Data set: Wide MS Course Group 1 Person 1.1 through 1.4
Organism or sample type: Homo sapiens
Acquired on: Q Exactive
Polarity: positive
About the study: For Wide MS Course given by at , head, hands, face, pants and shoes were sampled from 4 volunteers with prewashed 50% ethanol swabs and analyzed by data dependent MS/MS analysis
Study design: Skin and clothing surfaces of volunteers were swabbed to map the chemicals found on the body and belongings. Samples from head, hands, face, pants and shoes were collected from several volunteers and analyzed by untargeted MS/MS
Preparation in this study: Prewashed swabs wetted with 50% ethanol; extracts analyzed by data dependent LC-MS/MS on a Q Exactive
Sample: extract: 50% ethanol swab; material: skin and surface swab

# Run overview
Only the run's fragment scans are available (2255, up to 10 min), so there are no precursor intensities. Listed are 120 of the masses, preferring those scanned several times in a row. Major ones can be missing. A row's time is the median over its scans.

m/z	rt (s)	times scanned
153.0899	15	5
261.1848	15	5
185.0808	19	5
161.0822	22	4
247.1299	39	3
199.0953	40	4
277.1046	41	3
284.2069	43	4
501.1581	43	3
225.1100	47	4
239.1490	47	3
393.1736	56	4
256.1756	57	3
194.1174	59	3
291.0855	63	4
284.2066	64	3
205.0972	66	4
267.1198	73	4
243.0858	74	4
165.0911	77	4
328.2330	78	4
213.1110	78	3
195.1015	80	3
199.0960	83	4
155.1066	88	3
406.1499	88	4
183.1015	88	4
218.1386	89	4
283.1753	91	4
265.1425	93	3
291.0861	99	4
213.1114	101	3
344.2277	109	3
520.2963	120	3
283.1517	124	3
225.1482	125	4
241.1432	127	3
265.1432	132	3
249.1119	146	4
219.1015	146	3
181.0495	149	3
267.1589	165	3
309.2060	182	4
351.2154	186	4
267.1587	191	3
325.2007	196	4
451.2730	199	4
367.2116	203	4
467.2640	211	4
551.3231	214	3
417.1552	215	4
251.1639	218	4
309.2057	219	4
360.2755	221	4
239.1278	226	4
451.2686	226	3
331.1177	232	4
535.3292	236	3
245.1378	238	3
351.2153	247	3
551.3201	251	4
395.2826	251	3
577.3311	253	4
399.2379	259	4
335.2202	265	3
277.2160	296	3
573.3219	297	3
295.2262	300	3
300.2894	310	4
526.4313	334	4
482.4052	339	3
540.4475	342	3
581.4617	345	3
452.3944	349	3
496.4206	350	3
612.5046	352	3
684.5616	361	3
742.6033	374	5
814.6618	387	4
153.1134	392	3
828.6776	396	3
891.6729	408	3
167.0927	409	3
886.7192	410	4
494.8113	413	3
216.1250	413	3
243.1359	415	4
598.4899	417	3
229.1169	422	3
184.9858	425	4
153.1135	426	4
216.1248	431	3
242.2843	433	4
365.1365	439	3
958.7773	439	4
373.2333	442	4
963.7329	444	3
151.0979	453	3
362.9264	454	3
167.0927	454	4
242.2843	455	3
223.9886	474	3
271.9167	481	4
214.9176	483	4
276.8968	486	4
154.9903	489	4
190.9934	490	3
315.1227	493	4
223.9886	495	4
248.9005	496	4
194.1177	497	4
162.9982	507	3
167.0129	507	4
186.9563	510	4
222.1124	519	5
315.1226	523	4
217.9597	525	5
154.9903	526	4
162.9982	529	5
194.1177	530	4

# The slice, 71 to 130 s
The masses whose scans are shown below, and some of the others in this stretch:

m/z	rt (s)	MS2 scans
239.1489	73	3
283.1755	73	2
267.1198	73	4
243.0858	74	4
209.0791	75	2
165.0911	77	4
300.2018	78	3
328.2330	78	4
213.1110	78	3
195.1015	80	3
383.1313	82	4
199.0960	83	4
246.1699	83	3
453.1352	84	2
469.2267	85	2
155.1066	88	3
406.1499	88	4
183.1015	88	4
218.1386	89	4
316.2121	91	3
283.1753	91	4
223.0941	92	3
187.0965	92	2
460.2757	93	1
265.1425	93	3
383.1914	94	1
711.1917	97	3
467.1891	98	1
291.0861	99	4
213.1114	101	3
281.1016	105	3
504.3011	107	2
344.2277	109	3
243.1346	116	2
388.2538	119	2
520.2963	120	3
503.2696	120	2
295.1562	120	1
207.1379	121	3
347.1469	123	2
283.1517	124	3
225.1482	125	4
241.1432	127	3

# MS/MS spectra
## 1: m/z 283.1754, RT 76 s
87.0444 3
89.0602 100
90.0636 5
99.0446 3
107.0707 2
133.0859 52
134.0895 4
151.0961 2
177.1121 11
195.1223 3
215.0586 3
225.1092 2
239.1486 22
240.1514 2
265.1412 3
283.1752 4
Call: C12H26O7, seen as [M+H]+. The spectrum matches Hexaethylene glycol, OCCOCCOCCOCCOCCOCCO (MSI level 2).
Fragment ions:
87.0444 C4H7O2+
89.0602 C4H9O2+ (piece *CCOCCO)
133.0859 C6H13O3+ (piece *CCOCCOCCO)
151.0961 C6H15O4+ (piece *OCCOCCOCCO)
177.1121 C8H17O4+ (piece *CCOCCOCCOCCO)
195.1223 C8H19O5+ (piece *OCCOCCOCCOCCO)
239.1486 C10H23O6+ loss of C2H4O
283.1752 precursor

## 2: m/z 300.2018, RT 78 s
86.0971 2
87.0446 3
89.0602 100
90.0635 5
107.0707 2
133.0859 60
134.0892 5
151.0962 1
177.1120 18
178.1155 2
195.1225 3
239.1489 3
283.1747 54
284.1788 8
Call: Elutes with scan 1, and together they fit one molecule, C12H26O7, as [M+H]+ there and [M+NH4]+ here. C12H26O7, seen as [M+NH4]+; assigned to Hexaethylene glycol, OCCOCCOCCOCCOCCOCCO. (p = 0.94).
Fragment ions:
89.0602 C4H9O2+ (piece *CCOCCO)
133.0859 C6H13O3+ (piece *CCOCCOCCO)
283.1747 C12H27O7+ loss of NH3
Candidates for C12H26O7 [M+NH4]+, with the chance of each:
0.94 Hexaethylene glycol, OCCOCCOCCOCCOCCOCCO
0.06 something else

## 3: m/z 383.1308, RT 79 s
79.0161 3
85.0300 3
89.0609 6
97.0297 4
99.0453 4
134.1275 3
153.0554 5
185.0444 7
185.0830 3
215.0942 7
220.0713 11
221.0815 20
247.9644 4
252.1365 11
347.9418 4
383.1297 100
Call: Ion formula C16H24NaO9+; adduct and structure open. (p = 0.96).
Fragment ions:
79.0161 C3H4NaO+
153.0554 C8H9O3+
185.0444 C8H9O5+ loss of C8H15NaO4
220.0713 C10H13NaO4+•
221.0815 C12H13O4+
252.1365 C14H20O4+•
383.1297 precursor

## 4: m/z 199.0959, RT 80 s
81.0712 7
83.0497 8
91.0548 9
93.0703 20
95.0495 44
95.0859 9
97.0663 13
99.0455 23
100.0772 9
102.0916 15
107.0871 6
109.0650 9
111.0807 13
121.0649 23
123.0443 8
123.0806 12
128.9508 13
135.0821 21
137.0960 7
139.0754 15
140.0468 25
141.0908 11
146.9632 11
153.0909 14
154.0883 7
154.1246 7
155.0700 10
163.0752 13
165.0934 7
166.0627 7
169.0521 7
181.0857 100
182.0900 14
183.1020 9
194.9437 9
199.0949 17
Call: Likely formula C10H14O4 ([M+H]+, ion C10H15O4+). (p = 0.87).
Fragment ions:
83.0497 C5H7O+ loss of C5H8O3
91.0548 C7H7+ loss of C3H8O4
93.0703 C7H9+ loss of C3H6O4
95.0495 C6H7O+ loss of C4H8O3
95.0859 C7H11+ loss of C3H4O4
109.0650 C7H9O+ loss of C3H6O3
111.0807 C7H11O+ loss of C3H4O3
121.0649 C8H9O+ loss of C2H6O3
123.0443 C7H7O2+ loss of C3H8O2
123.0806 C8H11O+ loss of C2H4O3
137.0960 C9H13O+ loss of CH2O3
139.0754 C8H11O2+ loss of C2H4O2
140.0468 C7H8O3+•
141.0908 C8H13O2+ loss of C2H2O2
153.0909 C9H13O2+ loss of CH2O2
155.0700 C8H11O3+ loss of C2H4O
163.0752 C10H11O2+ loss of 2 H2O
181.0857 C10H13O3+ loss of H2O
199.0949 precursor

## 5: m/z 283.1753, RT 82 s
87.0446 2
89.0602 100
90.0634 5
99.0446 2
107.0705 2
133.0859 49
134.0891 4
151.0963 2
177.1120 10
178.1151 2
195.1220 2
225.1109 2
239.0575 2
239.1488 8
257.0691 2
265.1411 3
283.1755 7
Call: Putatively Hexaethylene glycol (C12H26O7, [M+H]+): OCCOCCOCCOCCOCCOCCO.
Fragment ions:
87.0446 C4H7O2+
89.0602 C4H9O2+ (piece *CCOCCO)
133.0859 C6H13O3+ (piece *CCOCCOCCO)
151.0963 C6H15O4+ (piece *OCCOCCOCCO)
177.1120 C8H17O4+ (piece *CCOCCOCCOCCO)
195.1220 C8H19O5+ (piece *OCCOCCOCCOCCO)
239.1488 C10H23O6+ loss of C2H4O
283.1755 precursor

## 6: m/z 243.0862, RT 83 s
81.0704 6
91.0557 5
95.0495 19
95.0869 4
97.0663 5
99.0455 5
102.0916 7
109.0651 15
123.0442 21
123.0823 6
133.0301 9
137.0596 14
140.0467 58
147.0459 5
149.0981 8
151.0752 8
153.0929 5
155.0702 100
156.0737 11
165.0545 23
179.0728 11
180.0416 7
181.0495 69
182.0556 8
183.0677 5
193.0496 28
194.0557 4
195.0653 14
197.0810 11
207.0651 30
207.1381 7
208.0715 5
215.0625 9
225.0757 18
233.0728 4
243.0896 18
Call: Likely formula C11H14O6 ([M+H]+, ion C11H15O6+). (p = 0.97).
Fragment ions:
81.0704 C6H9+ loss of C5H6O6
95.0495 C6H7O+ loss of C5H8O5
109.0651 C7H9O+ loss of C4H6O5
123.0442 C7H7O2+ loss of C4H8O4
137.0596 C8H9O2+ loss of C3H6O4
140.0467 C7H8O3+•
151.0752 C9H11O2+ loss of C2H4O4
155.0702 C8H11O3+ loss of C3H4O3
165.0545 C9H9O3+ loss of C2H6O3
181.0495 C9H9O4+ loss of C2H6O2
193.0496 C10H9O4+
195.0653 C10H11O4+ loss of CH4O2
197.0810 C10H13O4+ loss of CH2O2
207.0651 C11H11O4+ loss of 2 H2O
225.0757 C11H13O5+ loss of H2O
Candidates for C11H14O6 [M+H]+, with the chance of each:
0.48 2,3-dihydroxy-1-(4-hydroxy-3,5-dimethoxyphenyl)propan-1-one, COc1cc(C(=O)C(O)CO)cc(OC)c1O
0.04 methyl 2-hydroxy-2-(4-hydroxy-3,5-dimethoxyphenyl)acetate, COC(=O)C(O)c1cc(OC)c(O)c(OC)c1
0.48 something else

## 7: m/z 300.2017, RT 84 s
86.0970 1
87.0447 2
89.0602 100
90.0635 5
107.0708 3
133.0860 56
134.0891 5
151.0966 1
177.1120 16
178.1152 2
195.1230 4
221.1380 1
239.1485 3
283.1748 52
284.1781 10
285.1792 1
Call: Elutes with scan 1, and together they fit one molecule, C12H26O7, as [M+H]+ there and [M+NH4]+ here. C12H26O7, seen as [M+NH4]+; assigned to Hexaethylene glycol, OCCOCCOCCOCCOCCOCCO. (p = 0.94).
Fragment ions:
89.0602 C4H9O2+ (piece *CCOCCO)
133.0860 C6H13O3+ (piece *CCOCCOCCO)
283.1748 C12H27O7+ loss of NH3
Candidates for C12H26O7 [M+NH4]+, with the chance of each:
0.94 Hexaethylene glycol, OCCOCCOCCOCCOCCOCCO
0.06 something else

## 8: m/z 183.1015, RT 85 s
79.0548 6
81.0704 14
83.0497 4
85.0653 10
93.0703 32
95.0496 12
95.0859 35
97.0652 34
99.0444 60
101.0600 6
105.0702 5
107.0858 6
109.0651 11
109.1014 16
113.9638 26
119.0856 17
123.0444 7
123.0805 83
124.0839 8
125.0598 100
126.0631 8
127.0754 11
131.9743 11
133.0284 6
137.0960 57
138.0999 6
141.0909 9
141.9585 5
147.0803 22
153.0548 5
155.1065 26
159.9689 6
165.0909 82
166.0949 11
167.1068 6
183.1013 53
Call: Ion formula C10H15O3+; adduct and structure open. (p = 1.00).
Fragment ions:
79.0548 C6H7+ loss of C4H8O3
81.0704 C6H9+ loss of C4H6O3
83.0497 C5H7O+ loss of C5H8O2
85.0653 C5H9O+ loss of C5H6O2
93.0703 C7H9+ loss of C3H6O3
95.0496 C6H7O+ loss of C4H8O2
95.0859 C7H11+ loss of C3H4O3
97.0652 C6H9O+ loss of C4H6O2
99.0444 C5H7O2+ loss of C5H8O
101.0600 C5H9O2+ loss of C5H6O
105.0702 C8H9+ loss of C2H6O3
107.0858 C8H11+ loss of C2H4O3
109.0651 C7H9O+ loss of C3H6O2
109.1014 C8H13+ loss of C2H2O3
119.0856 C9H11+ loss of CH2O2 + H2O
123.0444 C7H7O2+ loss of C3H8O
123.0805 C8H11O+ loss of C2H4O2
125.0598 C7H9O2+ loss of C3H6O
127.0754 C7H11O2+ loss of C3H4O
137.0960 C9H13O+ loss of CH2O2
141.0909 C8H13O2+ loss of C2H2O
147.0803 C10H11O+ loss of 2 H2O
153.0548 C8H9O3+ loss of C2H6
155.1065 C9H15O2+ loss of CO
165.0909 C10H13O2+ loss of H2O
183.1013 precursor

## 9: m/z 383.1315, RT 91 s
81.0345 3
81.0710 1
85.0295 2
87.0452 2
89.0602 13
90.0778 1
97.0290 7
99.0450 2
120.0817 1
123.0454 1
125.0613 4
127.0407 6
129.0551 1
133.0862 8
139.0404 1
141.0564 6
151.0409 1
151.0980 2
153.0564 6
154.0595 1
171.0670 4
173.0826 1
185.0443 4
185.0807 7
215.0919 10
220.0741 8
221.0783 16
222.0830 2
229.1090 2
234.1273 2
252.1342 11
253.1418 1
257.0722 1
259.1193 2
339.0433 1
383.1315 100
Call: Ion formula C16H24NaO9+; adduct and structure open. A better scan would help confirm this. (p = 0.94).
Fragment ions:
81.0345 C5H5O+
81.0710 C6H9+
85.0295 C4H5O2+
89.0602 C4H9O2+
97.0290 C5H5O2+
99.0450 C5H7O2+
129.0551 C6H9O3+
133.0862 C6H13O3+
185.0443 C8H9O5+ loss of C8H15NaO4
185.0807 C9H13O4+ loss of C7H11NaO5
215.0919 C10H15O5+ loss of C6H9NaO4
221.0783 C10H14NaO4+ loss of C6H10O5
253.1418 C12H22NaO4+ loss of C4H2O5
383.1315 precursor

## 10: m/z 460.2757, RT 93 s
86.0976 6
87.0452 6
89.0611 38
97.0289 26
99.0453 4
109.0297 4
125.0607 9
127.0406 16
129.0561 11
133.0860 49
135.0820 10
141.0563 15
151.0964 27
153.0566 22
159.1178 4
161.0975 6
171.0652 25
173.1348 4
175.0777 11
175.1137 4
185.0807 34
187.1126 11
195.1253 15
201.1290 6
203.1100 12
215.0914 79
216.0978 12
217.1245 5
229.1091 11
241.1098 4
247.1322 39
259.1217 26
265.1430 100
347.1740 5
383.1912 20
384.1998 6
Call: Likely formula C20H37N5O7 ([M+H]+, ion C20H38N5O7+). A better scan would help confirm this. (p = 0.74).
Fragment ions:
87.0452 C4H7O2+
97.0289 C5H5O2+
125.0607 C7H9O2+
133.0860 C6H13O3+
151.0964 C6H15O4+
153.0566 C11H7N+•
159.1178 C12H15+
171.0652 C8H11O4+
185.0807 C9H13O4+
187.1126 C13H15O+
215.0914 C10H15O5+
216.0978 C8H14N3O4+
229.1091 C12H13N4O+
247.1322 C13H17N3O2+•
265.1430 C15H21O4+ loss of C5H17N5O3

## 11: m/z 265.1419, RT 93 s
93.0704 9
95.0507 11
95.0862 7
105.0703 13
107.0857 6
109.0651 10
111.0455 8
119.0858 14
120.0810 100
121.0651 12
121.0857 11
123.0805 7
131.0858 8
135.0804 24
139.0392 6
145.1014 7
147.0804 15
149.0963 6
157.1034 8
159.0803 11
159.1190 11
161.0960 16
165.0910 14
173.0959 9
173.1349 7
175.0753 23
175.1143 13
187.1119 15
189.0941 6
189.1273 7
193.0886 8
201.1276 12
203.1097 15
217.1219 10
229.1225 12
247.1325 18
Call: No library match. No formula scored well. Losses from the precursor: H2O to 247.1325. Small ions: 149.0963 C10H13O+, 145.1014 C11H13+, 139.0392 C7H7O3+, 135.0804 C9H11O+, 131.0858 C10H11+, 123.0805 C8H11O+, 121.0651 C8H9O+, 120.0810 C8H10N+, 119.0858 C9H11+, 109.0651 C7H9O+, 107.0857 C8H11+, 105.0703 C8H9+, 95.0862 C7H11+, 93.0704 C7H9+. Often a marker: 120.0810 (phenylalanine immonium); isomers are possible.

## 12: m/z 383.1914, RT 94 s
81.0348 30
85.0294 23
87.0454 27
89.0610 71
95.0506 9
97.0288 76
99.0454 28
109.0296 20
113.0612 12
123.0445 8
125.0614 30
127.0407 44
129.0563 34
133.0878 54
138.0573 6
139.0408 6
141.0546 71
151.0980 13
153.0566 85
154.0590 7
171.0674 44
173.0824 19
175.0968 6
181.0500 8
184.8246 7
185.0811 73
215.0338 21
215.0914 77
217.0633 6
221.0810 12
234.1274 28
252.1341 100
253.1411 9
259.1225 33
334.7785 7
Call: Best ion formula, uncertain: C16H31O10+. A better scan would help confirm this.

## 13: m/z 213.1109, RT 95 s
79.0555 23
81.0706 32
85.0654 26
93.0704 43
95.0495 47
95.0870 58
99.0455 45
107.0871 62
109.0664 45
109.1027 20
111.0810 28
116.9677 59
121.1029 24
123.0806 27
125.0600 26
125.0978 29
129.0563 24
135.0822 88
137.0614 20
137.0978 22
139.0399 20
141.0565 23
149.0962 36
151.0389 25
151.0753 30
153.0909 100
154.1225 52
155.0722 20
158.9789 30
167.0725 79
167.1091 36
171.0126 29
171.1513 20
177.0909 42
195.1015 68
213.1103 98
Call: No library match. No formula scored well. Losses from the precursor: H2O to 195.1015, 2 H2O to 177.0909, C2H4O2 to 153.0909, CH2O2 + H2O to 149.0962. Small ions: 149.0962 C10H13O+, 125.0600 C7H9O2+, 123.0806 C8H11O+, 111.0810 C7H11O+, 95.0495 C6H7O+, 93.0704 C7H9+, 85.0654 C5H9O+, 81.0706 C6H9+.

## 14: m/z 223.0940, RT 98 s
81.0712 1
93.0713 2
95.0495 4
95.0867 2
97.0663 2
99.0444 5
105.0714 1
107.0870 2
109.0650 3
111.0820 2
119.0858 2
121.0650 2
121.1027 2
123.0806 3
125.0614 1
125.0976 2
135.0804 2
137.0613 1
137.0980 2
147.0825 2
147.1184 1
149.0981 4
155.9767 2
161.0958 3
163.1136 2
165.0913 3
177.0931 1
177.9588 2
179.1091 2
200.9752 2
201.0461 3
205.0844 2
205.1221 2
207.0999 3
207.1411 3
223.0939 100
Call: Likely formula C10H16O4 ([M+Na]+, ion C10H16NaO4+).

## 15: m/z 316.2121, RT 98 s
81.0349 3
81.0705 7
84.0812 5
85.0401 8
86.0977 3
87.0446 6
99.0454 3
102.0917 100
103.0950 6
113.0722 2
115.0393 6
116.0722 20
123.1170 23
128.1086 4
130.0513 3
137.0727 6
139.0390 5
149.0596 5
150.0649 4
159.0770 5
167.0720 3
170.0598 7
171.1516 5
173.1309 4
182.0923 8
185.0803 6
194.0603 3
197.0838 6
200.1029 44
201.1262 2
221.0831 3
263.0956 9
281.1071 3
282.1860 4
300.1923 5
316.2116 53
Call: Likely formula C16H29NO5 ([M+H]+, ion C16H30NO5+). (p = 0.83).
Fragment ions:
81.0705 C6H9+
84.0812 C5H10N+
87.0446 C4H7O2+
102.0917 C5H12NO+
115.0393 C5H7O3+
123.1170 C9H15+ loss of C7H15NO5
139.0390 C7H7O3+
149.0596 C9H9O2+
185.0803 C9H13O4+ loss of C7H17NO
316.2116 precursor
Candidates for C16H29NO5 [M+H]+, with the chance of each:
0.13 COC(=O)CCC(=O)OCCN1C(C)(C)CC(O)CC1(C)C
0.87 something else

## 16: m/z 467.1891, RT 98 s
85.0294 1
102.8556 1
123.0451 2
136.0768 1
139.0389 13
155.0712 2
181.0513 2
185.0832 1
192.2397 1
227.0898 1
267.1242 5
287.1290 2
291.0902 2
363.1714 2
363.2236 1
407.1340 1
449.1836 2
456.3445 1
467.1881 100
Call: Likely formula C21H32O10 ([M+Na]+, ion C21H32NaO10+). (p = 0.89). Likely class: Prenol lipids. This ion alone may not settle the call.
Fragment ions:
85.0294 C4H5O2+
123.0451 C7H7O2+
139.0389 C7H7O3+
155.0712 C8H11O3+
227.0898 C9H16NaO5+
267.1242 C14H19O5+
467.1881 precursor

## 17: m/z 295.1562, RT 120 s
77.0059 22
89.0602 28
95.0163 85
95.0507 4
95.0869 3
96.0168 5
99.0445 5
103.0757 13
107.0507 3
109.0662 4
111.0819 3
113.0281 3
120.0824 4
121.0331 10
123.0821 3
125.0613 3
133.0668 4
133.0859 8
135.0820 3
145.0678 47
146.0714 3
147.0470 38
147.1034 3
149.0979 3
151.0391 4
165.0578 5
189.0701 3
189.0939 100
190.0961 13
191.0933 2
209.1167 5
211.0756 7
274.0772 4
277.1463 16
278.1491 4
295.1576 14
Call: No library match. Candidate ion formulas, none certain: C13H27O5S+ 0.74. If right, neutral C13H26O5S, [M+H]+. Assuming C13H27O5S+: fragments: 277.1463 C13H25O4S+, 209.1167 C12H17O3+, 189.0939 C9H17O2S+, 165.0578 C6H13O3S+, 147.0470 C6H11O2S+, 145.0678 C7H13OS+, 133.0859 C6H13O3+, 103.0757 C5H11O2+, 99.0445 C5H7O2+, 95.0163 C2H7O2S+, 89.0602 C4H9O2+, 77.0059 C2H5OS+. Losses from the precursor: H2O to 277.1463.

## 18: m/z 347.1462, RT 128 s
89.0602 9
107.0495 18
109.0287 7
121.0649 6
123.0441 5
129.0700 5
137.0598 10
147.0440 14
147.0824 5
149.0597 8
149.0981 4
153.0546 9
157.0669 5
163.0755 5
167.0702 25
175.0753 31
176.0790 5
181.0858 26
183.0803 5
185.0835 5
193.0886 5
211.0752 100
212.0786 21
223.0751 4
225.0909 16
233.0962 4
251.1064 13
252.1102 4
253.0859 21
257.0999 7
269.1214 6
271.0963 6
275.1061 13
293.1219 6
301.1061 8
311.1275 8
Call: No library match. No formula scored well. Small ions: 153.0546 C8H9O3+, 123.0441 C7H7O2+, 121.0649 C8H9O+, 109.0287 C6H5O2+, 107.0495 C7H7O+, 89.0602 C4H9O2+.

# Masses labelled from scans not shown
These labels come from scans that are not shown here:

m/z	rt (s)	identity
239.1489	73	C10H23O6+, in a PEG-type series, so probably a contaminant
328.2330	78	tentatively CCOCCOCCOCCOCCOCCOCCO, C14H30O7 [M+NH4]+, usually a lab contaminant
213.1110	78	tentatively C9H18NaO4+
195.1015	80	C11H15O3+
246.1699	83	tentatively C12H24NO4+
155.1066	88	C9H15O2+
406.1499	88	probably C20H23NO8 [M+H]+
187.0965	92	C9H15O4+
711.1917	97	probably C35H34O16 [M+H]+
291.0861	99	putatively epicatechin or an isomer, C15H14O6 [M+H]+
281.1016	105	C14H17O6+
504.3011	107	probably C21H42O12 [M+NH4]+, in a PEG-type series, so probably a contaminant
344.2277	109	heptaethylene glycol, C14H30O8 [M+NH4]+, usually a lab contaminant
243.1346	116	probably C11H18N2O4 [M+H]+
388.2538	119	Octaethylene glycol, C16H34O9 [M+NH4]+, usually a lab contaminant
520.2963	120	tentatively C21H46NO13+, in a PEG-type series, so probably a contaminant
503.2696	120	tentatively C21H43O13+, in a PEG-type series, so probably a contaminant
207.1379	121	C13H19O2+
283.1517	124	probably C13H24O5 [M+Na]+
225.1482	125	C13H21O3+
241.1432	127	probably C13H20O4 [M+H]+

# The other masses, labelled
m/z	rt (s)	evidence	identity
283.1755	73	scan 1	putatively Hexaethylene glycol, C12H26O7 [M+H]+, usually a lab contaminant
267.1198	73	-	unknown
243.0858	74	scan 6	probably C11H14O6 [M+H]+
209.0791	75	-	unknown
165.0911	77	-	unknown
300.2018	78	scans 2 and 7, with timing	probably [M+NH4]+ of the molecule that gives 283.1755 (putatively Hexaethylene glycol), usually a lab contaminant
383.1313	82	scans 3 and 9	C16H24NaO9+
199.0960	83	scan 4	probably C10H14O4 [M+H]+
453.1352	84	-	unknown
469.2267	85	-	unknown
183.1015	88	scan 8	C10H15O3+
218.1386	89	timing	probably [M+NH4]+ of the molecule that gives 223.0941 (C10H16O4)
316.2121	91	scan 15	probably C16H29NO5 [M+H]+
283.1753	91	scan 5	putatively Hexaethylene glycol, C12H26O7 [M+H]+, usually a lab contaminant
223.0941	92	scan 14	probably C10H16O4 [M+Na]+
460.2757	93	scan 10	probably C20H37N5O7 [M+H]+
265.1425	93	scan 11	unknown
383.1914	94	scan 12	tentatively C16H31O10+, in a PEG-type series, so probably a contaminant
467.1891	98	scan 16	probably C21H32O10 [M+Na]+
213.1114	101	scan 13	unknown
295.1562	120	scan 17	unknown
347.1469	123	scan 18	unknown

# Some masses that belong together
- At 73 s, 2 masses probably come from one molecule, putatively Hexaethylene glycol (C12H26O7), usually a lab contaminant: 283.1755 [M+H]+ and 300.2018 [M+NH4]+.
- At 92 s, 2 masses probably come from one molecule, C10H16O4: 223.0941 [M+Na]+ and 218.1386 [M+NH4]+.